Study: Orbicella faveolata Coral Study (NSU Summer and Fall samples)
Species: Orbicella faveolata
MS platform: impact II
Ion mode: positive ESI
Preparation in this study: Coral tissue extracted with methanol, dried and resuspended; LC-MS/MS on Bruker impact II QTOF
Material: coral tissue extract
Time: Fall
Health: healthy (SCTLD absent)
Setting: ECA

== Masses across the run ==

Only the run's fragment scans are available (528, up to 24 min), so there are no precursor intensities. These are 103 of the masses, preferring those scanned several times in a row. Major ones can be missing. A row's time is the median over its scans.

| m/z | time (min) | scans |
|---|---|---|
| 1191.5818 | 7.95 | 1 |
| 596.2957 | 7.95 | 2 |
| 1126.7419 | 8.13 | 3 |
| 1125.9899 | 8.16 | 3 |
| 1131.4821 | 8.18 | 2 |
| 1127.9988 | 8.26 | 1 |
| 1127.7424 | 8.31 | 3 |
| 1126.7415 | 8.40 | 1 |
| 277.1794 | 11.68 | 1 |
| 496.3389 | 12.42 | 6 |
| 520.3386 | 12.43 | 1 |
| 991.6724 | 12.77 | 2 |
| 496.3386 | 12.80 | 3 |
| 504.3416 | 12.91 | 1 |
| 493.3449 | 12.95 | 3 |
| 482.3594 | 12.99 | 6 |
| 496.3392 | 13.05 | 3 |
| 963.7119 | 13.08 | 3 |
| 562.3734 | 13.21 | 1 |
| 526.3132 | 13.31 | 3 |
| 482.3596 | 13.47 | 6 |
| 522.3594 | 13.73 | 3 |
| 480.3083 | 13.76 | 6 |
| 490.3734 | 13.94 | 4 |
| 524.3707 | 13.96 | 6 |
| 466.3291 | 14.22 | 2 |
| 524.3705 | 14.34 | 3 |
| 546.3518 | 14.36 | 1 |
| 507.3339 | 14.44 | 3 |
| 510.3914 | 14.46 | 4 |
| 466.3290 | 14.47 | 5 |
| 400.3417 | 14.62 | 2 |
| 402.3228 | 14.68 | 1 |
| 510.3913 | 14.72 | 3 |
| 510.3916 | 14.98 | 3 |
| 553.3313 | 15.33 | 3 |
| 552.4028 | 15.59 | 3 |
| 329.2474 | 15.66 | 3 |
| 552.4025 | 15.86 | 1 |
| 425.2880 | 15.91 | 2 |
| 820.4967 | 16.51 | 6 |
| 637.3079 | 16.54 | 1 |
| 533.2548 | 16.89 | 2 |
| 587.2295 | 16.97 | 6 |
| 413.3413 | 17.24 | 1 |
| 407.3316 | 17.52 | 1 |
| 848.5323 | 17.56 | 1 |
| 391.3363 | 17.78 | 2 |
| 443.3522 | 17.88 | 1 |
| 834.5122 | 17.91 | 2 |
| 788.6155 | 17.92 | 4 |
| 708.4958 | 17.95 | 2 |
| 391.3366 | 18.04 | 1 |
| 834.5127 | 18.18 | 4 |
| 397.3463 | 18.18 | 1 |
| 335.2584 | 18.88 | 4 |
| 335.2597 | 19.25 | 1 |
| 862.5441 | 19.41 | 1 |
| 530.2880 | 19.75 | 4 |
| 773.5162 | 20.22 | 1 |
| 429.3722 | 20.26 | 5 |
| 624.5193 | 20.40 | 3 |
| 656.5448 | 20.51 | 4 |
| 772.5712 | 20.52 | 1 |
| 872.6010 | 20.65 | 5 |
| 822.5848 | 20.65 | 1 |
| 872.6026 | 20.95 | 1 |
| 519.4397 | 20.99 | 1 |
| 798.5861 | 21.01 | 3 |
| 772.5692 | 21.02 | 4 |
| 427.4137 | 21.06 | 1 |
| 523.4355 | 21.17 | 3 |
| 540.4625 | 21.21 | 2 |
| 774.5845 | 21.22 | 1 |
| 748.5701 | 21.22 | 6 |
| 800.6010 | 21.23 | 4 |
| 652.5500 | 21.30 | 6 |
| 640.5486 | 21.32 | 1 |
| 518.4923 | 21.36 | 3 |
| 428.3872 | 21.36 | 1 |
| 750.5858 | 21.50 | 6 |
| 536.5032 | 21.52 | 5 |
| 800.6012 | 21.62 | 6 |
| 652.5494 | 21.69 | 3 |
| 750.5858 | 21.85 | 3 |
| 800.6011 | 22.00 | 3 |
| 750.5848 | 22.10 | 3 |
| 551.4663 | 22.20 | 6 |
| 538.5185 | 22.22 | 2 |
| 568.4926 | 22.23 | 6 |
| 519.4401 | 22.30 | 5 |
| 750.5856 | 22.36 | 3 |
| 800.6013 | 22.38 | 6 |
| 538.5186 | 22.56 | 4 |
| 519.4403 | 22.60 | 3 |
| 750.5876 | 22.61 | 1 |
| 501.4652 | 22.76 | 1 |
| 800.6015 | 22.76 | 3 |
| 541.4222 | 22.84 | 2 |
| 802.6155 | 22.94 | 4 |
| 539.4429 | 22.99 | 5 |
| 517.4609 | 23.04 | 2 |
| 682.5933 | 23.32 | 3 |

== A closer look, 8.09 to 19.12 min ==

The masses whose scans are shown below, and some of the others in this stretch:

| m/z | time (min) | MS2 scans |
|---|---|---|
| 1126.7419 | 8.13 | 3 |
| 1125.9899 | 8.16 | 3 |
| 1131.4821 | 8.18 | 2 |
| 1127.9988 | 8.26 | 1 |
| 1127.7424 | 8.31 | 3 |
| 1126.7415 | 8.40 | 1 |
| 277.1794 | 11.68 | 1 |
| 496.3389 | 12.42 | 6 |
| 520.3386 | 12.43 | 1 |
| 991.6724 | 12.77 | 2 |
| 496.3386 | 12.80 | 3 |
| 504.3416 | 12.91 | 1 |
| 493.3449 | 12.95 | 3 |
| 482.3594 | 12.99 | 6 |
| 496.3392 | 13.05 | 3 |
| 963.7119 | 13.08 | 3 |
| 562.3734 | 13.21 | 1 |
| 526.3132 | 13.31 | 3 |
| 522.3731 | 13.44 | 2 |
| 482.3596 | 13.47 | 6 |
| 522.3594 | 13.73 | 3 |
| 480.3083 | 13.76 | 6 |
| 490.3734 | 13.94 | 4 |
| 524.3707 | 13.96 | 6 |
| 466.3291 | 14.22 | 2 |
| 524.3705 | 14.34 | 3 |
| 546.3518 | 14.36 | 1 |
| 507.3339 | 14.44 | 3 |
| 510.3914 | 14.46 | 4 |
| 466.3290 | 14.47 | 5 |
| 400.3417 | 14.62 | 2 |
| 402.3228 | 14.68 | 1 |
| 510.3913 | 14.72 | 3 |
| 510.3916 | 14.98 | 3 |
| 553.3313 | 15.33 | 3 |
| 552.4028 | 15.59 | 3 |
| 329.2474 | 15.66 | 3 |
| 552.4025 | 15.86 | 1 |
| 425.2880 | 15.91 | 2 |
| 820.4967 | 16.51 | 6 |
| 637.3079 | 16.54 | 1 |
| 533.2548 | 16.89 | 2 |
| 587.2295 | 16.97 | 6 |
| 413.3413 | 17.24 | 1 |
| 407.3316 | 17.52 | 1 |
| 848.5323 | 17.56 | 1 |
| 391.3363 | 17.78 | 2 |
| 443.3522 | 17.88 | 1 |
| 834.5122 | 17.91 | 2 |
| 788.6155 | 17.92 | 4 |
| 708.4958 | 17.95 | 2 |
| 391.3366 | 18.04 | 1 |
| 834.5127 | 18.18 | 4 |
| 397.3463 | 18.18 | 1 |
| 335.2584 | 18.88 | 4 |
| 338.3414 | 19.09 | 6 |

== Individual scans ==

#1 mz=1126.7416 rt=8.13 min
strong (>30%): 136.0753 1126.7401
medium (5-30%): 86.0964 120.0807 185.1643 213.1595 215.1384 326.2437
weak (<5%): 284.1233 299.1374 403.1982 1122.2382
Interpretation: By mass alone: 120.0807 C8H10N+, 86.0964 C5H12N+. Often a marker: 120.0807 (phenylalanine immonium), 86.0964 (leucine or isoleucine immonium); isomers are possible.

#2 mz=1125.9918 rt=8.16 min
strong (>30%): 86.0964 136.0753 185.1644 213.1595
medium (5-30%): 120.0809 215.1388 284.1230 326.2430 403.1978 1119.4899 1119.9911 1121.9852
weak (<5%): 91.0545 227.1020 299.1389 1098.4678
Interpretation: By mass alone: 120.0809 C8H10N+, 86.0964 C5H12N+. Often a marker: 120.0809 (phenylalanine immonium), 86.0964 (leucine or isoleucine immonium); isomers are possible.

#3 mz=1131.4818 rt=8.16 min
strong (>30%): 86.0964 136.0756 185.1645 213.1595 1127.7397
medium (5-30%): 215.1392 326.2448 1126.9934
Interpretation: By mass alone: 136.0756 C8H10NO+, 86.0964 C5H12N+. Often a marker: 136.0756 (tyrosine immonium), 86.0964 (leucine or isoleucine immonium); isomers are possible.

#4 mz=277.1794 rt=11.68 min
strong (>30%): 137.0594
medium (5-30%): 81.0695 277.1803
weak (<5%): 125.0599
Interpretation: C17H25O3+; most likely C17H24O3 as [M+H]+. No structure assigned.
Assigned peaks: m/z 81.0695 C6H9+ | m/z 125.0599 C7H9O2+ | m/z 137.0594 C8H9O2+ | m/z 277.1803 C17H25O3+ precursor
Candidates for C17H24O3 [M+H]+, with the chance of each: shogaol, CCCCCC=CC(=O)CCc1ccc(O)c(OC)c1 0.32 | 1-(3-hydroxy-4-methoxyphenyl)dec-3-en-5-one, CCCCCC(=O)C=CCCc1ccc(OC)c(O)c1 0.06 | 10-(4-hydroxy-3-methoxyphenyl)dec-4-en-3-one, CCC(=O)C=CCCCCCc1ccc(O)c(OC)c1 0.04 | 10-(3-hydroxy-4-methoxyphenyl)dec-6-en-5-one, CCCCC(=O)C=CCCCc1ccc(OC)c(O)c1 0.04 | 1-(4-hydroxy-3-methoxyphenyl)dec-8-en-3-one, CC=CCCCCC(=O)CCc1ccc(O)c(OC)c1 0.04 | other 0.50

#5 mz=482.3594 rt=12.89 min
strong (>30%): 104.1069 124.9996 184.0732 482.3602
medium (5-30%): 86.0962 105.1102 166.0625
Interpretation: C24H52NO6P, seen as [M+H]+: LPC O-16:0. (ether lysophosphatidylcholine).
Assigned peaks: m/z 86.0962 C5H12N+ | m/z 104.1069 C5H14NO+ | m/z 124.9996 C2H6O4P+ | m/z 166.0625 C5H13NO3P+ | m/z 482.3602 C24H53NO6P+ precursor

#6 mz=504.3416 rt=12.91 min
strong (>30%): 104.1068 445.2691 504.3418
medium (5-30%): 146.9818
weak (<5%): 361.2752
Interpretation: Elutes with scan 5, and the two masses fit one molecule, C24H52NO6P, as [M+H]+ there and [M+Na]+ here. Tentatively the lipid LPC O-16:0 (C24H52NO6P, [M+Na]+).
Assigned peaks: m/z 104.1068 C5H14NO+ | m/z 146.9818 C2H5NaO4P+ | m/z 445.2691 C21H43NaO6P+ (loss of C3H9N) | m/z 504.3418 C24H52NNaO6P+ precursor

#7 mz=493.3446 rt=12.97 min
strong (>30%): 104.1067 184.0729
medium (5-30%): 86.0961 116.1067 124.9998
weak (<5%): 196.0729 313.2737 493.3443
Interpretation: By mass alone: 104.1067 C5H14NO+, 86.0961 C5H12N+. Often a marker: 104.1067 (choline); isomers are possible.

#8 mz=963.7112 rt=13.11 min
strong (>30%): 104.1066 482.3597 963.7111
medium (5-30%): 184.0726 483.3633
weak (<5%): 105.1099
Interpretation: Tentative composition C48H105N2O12P2+. Class: Glycerophospholipids.
Assigned peaks: m/z 104.1066 C5H14NO+ | m/z 963.7111 C48H105N2O12P2+ precursor

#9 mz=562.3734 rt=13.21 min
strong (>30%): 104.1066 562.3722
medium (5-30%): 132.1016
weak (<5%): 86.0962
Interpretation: Tentatively LDGCC 22:6, CCC=CCC=CCC=CCC=CCC=CCC=CCCC(=O)OCC(O)COC(OCC[N+](C)(C)C)C(=O)[O-] or a related isomer (C32H51NO7, [M+H]+). Class: Glycerolipids.
Assigned peaks: m/z 104.1066 C5H14NO+ | m/z 132.1016 C6H14NO2+ | m/z 562.3722 C32H52NO7+ precursor

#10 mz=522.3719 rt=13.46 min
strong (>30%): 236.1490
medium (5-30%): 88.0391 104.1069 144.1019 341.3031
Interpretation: By mass alone: 144.1019 C7H14NO2+, 104.1069 C5H14NO+, 88.0391 C3H6NO2+.

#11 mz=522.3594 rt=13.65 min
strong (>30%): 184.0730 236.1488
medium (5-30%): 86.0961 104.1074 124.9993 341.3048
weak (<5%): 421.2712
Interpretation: By mass alone: 104.1074 C5H14NO+, 86.0961 C5H12N+.

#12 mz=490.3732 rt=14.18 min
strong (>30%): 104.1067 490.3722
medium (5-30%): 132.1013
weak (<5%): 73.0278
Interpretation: [M+H]+ of C26H51NO7; probably LDGCC 16:0, CCCCCCCCCCCCCCCC(=O)OCC(O)COC(OCC[N+](C)(C)C)C(=O)[O-] or a near isomer.
Assigned peaks: m/z 104.1067 C5H14NO+ | m/z 132.1013 C6H14NO2+ | m/z 490.3722 C26H52NO7+ precursor

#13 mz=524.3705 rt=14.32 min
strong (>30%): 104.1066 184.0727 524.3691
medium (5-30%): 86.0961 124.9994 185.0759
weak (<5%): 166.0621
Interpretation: Lipid: LPC 18:0 (C26H54NO7P, [M+H]+).
Assigned peaks: m/z 86.0961 C5H12N+ | m/z 104.1066 C5H14NO+ | m/z 124.9994 C2H6O4P+ | m/z 166.0621 C5H13NO3P+ | m/z 524.3691 C26H55NO7P+ precursor

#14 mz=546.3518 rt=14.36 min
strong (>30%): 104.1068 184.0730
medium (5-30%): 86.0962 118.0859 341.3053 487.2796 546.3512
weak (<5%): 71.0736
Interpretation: Elutes with scan 13, and the two masses fit one molecule, C26H54NO7P, as [M+H]+ there and [M+Na]+ here. Probably LPC 18:0, C26H54NO7P, as [M+Na]+.
Assigned peaks: m/z 86.0962 C5H12N+ | m/z 104.1068 C5H14NO+ | m/z 118.0859 C5H12NO2+ | m/z 341.3053 C21H41O3+ | m/z 487.2796 C23H45NaO7P+ (loss of C3H9N) | m/z 546.3512 C26H54NNaO7P+ precursor

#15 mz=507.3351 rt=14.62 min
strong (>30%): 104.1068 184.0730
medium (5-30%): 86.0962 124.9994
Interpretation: By mass alone: 104.1068 C5H14NO+, 86.0962 C5H12N+. Often a marker: 104.1068 (choline); isomers are possible.

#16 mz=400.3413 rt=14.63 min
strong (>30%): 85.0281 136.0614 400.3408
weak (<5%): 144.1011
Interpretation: The ion is C23H46NO4+.

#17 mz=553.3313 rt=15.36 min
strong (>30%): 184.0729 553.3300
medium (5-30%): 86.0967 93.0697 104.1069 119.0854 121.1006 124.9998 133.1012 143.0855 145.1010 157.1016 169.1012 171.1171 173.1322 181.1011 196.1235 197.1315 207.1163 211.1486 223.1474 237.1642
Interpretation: By mass alone: 173.1322 C13H17+, 171.1171 C13H15+, 169.1012 C13H13+, 157.1016 C12H13+, 145.1010 C11H13+, 143.0855 C11H11+, 133.1012 C10H13+, 121.1006 C9H13+, 119.0854 C9H11+, 104.1069 C5H14NO+, 93.0697 C7H9+, 86.0967 C5H12N+. Often a marker: 104.1069 (choline); isomers are possible.

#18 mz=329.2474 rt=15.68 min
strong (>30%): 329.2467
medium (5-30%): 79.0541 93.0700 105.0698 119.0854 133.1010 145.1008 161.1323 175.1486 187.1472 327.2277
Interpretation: Tentatively the lipid FA 22:6 (C22H32O2, [M+H]+).
Assigned peaks: m/z 79.0541 C6H7+ | m/z 93.0700 C7H9+ | m/z 105.0698 C8H9+ | m/z 119.0854 C9H11+ | m/z 133.1010 C10H13+ | m/z 145.1008 C11H13+ | m/z 161.1323 C12H17+ | m/z 175.1486 C13H19+ | m/z 187.1472 C14H19+ | m/z 329.2467 C22H33O2+ precursor

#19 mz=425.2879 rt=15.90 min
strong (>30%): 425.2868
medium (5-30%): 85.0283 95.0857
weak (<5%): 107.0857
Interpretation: Tentative composition C24H41O6+.
Assigned peaks: m/z 85.0283 C4H5O2+ | m/z 95.0857 C7H11+ | m/z 107.0857 C8H11+ | m/z 425.2868 C24H41O6+ precursor
Candidates for C24H40O6 [M+H]+, with the chance of each: CC1CCC2C1CCC1C3CCC(OC4OC(CO)C(O)C(O)C4O)CC3CCC21 0.11 | other 0.89

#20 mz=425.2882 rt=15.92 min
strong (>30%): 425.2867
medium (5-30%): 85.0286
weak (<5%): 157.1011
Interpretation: Tentative composition C22H42NaO6+. This ion alone may not settle the call.
Assigned peaks: m/z 85.0286 C4H5O2+ | m/z 157.1011 C12H13+ | m/z 425.2867 C22H42NaO6+ precursor

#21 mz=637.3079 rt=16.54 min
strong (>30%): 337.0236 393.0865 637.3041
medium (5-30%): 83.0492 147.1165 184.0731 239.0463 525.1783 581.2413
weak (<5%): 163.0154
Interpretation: Tentatively CC(C)(C)c1ccc(OP2(=O)OCC3(CO2)COP(=O)(Oc2ccc(C(C)(C)C)cc2C(C)(C)C)OC3)c(C(C)(C)C)c1 (C33H50O8P2, [M+H]+).
Assigned peaks: m/z 83.0492 C5H7O+ | m/z 147.1165 C11H15+ | m/z 163.0154 C5H8O4P+ | m/z 239.0463 C11H12O4P+ | m/z 393.0865 C15H23O8P2+ | m/z 525.1783 C25H35O8P2+ | m/z 581.2413 C29H43O8P2+ (loss of C4H8) | m/z 637.3041 C33H51O8P2+ precursor
Candidates for C33H50O8P2 [M+H]+, with the chance of each: CC(C)(C)c1ccc(OP2(=O)OCC3(CO2)COP(=O)(Oc2ccc(C(C)(C)C)cc2C(C)(C)C)OC3)c(C(C)(C)C)c1 0.62 | other 0.38

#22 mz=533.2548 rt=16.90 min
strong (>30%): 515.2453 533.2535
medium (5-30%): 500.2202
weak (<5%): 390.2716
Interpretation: C33H33N4O3+; most likely C33H32N4O3 as [M+H]+. No structure assigned. Class: Tetrapyrroles and derivatives. This scan alone may not settle the call.
Assigned peaks: m/z 500.2202 C32H28N4O2+• | m/z 515.2453 C33H31N4O2+ (loss of H2O) | m/z 533.2535 C33H33N4O3+ precursor

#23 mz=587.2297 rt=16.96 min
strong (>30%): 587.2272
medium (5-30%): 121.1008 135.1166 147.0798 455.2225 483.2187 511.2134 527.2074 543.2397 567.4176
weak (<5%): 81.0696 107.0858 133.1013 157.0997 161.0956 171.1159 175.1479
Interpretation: Tentative composition C35H31N4O5+. This scan alone may not settle the call.
Assigned peaks: m/z 81.0696 C6H9+ | m/z 107.0858 C8H11+ | m/z 121.1008 C9H13+ | m/z 133.1013 C10H13+ | m/z 135.1166 C10H15+ | m/z 147.0798 C10H11O+ | m/z 161.0956 C11H13O+ | m/z 171.1159 C13H15+ | m/z 175.1479 C13H19+ | m/z 483.2187 C32H27N4O+ | m/z 511.2134 C33H27N4O2+ (loss of C2H4O3) | m/z 527.2074 C33H27N4O3+ (loss of C2H4O2) | m/z 543.2397 C34H31N4O3+ (loss of CO2) | m/z 587.2272 C35H31N4O5+ precursor
Candidates for C35H30N4O5 [M+H]+, with the chance of each: C=CC1=C(C)c2cc3[nH]c(c(C=CC(=O)O)c3C)c3c4nc(cc5[nH]c(cc1n2)c(C)c5C=C)C(C)=C4C(=O)C3C(=O)OC 0.20 | other 0.80

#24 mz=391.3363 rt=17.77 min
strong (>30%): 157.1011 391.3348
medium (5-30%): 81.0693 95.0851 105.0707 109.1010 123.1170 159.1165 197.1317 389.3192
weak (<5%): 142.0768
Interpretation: Tentative composition C29H43+. This ion alone may not settle the call.
Assigned peaks: m/z 81.0693 C6H9+ | m/z 95.0851 C7H11+ | m/z 109.1010 C8H13+ | m/z 123.1170 C9H15+ | m/z 157.1011 C12H13+ | m/z 159.1165 C12H15+ | m/z 197.1317 C15H17+ | m/z 391.3348 C29H43+ precursor

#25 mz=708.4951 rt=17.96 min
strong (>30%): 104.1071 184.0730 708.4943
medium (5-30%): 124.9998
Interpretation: Tentatively the lipid LPC 32:6 (C40H70NO7P, [M+H]+).
Assigned peaks: m/z 104.1071 C5H14NO+ | m/z 124.9998 C2H6O4P+ | m/z 708.4943 C40H71NO7P+ precursor

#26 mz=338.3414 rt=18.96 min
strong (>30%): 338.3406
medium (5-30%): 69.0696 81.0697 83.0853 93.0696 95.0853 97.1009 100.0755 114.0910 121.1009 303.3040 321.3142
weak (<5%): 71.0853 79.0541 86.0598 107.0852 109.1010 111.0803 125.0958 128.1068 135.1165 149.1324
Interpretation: C22H44NO+; most likely C22H43NO as [M+H]+. No structure assigned. Class: Fatty Acyls.
Assigned peaks: m/z 69.0696 C5H9+ | m/z 71.0853 C5H11+ | m/z 79.0541 C6H7+ | m/z 81.0697 C6H9+ | m/z 83.0853 C6H11+ | m/z 86.0598 C4H8NO+ | m/z 93.0696 C7H9+ | m/z 95.0853 C7H11+ | m/z 97.1009 C7H13+ | m/z 100.0755 C5H10NO+ | m/z 107.0852 C8H11+ | m/z 109.1010 C8H13+ | m/z 111.0803 C7H11O+ | m/z 114.0910 C6H12NO+ | m/z 121.1009 C9H13+ | m/z 125.0958 C8H13O+ | m/z 128.1068 C7H14NO+ | m/z 135.1165 C10H15+ | m/z 149.1324 C11H17+ | m/z 303.3040 C22H39+ (loss of H2O + NH3) | m/z 321.3142 C22H41O+ (loss of NH3) | m/z 338.3406 C22H44NO+ precursor

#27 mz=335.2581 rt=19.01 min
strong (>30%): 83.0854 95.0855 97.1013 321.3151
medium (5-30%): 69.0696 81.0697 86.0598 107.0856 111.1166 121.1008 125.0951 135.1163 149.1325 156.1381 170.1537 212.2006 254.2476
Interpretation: The ion is C21H35O3+. This scan alone may not settle the call.
Assigned peaks: m/z 69.0696 C5H9+ | m/z 81.0697 C6H9+ | m/z 83.0854 C6H11+ | m/z 95.0855 C7H11+ | m/z 97.1013 C7H13+ | m/z 107.0856 C8H11+ | m/z 111.1166 C8H15+ | m/z 121.1008 C9H13+ | m/z 125.0951 C8H13O+ | m/z 135.1163 C10H15+ | m/z 149.1325 C11H17+
Candidates for C21H34O3 [M+H]+, with the chance of each: 3-[(Z)-hexadec-7-enyl]-4-methylfuran-2,5-dione, CCCCCCCCC=CCCCCCCC1=C(C)C(=O)OC1=O 0.06 | CCCC(C)CC(C)CC(C)C=C(C)c1oc(=O)c(C)c(O)c1C 0.05 | other 0.89

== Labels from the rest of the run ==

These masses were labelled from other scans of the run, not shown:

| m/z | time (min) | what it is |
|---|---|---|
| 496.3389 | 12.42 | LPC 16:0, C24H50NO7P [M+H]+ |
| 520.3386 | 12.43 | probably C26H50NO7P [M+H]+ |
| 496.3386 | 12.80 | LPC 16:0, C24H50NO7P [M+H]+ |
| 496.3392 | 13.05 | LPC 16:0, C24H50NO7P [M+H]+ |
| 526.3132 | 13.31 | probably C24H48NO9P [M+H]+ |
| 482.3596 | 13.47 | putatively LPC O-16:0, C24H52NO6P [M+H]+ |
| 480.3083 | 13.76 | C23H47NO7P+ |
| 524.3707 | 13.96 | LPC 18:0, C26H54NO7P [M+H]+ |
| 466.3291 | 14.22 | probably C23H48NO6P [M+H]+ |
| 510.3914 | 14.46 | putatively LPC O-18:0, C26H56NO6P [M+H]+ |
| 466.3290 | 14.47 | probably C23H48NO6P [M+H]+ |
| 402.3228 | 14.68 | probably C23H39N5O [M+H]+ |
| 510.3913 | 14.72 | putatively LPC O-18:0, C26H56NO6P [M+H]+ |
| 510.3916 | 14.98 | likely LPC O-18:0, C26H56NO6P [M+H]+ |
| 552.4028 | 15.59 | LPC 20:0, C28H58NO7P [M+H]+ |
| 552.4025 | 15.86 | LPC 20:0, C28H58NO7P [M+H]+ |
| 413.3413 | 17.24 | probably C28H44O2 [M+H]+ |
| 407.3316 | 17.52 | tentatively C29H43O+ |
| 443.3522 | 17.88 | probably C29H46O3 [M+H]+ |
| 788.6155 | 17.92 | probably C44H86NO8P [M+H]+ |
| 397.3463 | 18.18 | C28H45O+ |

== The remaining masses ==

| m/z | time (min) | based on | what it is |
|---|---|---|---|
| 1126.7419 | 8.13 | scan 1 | unlabelled |
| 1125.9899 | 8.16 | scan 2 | unlabelled |
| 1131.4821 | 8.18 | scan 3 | unlabelled |
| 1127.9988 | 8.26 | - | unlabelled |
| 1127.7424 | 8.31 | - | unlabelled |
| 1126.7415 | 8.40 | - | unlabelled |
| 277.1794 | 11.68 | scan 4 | probably C17H24O3 [M+H]+ |
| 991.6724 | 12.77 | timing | probably [2M+H]+ of the molecule that gives 496.3386 (LPC 16:0) |
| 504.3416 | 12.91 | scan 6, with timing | probably [M+Na]+ of the molecule that gives 482.3594 (putatively LPC O-16:0) |
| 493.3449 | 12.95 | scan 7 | unlabelled |
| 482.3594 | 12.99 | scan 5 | putatively LPC O-16:0, C24H52NO6P [M+H]+ |
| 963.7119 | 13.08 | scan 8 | tentatively C48H105N2O12P2+ |
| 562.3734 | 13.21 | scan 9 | tentatively LDGCC 22:6 or an isomer, C32H51NO7 [M+H]+ |
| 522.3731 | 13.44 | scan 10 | unlabelled |
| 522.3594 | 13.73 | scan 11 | unlabelled |
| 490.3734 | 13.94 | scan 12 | likely LDGCC 16:0 or an isomer, C26H51NO7 [M+H]+ |
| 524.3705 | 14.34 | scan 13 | LPC 18:0, C26H54NO7P [M+H]+ |
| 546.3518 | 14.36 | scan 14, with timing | probably [M+Na]+ of the molecule that gives 524.3705 (LPC 18:0) |
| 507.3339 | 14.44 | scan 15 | unlabelled |
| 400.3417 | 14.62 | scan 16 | probably C23H46NO4+ |
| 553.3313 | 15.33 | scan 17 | unlabelled |
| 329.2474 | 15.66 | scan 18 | tentatively FA 22:6, C22H32O2 [M+H]+ |
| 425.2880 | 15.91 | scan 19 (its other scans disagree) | tentatively C24H41O6+ |
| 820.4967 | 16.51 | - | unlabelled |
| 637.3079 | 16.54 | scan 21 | tentatively CC(C)(C)c1ccc(OP2(=O)OCC3(CO2)COP(=O)(Oc2ccc(C(C)(C)C)cc2C(C)(C)C)OC3)c(C(C)(C)C)c1, C33H50O8P2 [M+H]+, usually a lab contaminant |
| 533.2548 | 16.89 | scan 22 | probably C33H32N4O3 [M+H]+ |
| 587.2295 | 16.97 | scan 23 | tentatively C35H31N4O5+ |
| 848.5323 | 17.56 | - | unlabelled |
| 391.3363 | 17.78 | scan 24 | tentatively C29H43+ |
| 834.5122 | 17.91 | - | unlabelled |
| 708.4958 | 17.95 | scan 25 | tentatively LPC 32:6, C40H70NO7P [M+H]+ |
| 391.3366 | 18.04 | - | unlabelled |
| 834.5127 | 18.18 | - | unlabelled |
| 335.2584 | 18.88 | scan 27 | probably C21H35O3+ |
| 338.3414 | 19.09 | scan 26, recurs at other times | probably C22H43NO [M+H]+ (perhaps background, or a peak's tail) |

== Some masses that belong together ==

- At 12.80 min, 2 masses probably come from one molecule, LPC 16:0 (C24H50NO7P): 496.3386 [M+H]+ and 991.6724 [2M+H]+.
- At 12.99 min, 2 masses probably come from one molecule, putatively LPC O-16:0 (C24H52NO6P): 482.3594 [M+H]+ and 504.3416 [M+Na]+.
- At 14.34 min, 2 masses probably come from one molecule, LPC 18:0 (C26H54NO7P): 524.3705 [M+H]+ and 546.3518 [M+Na]+.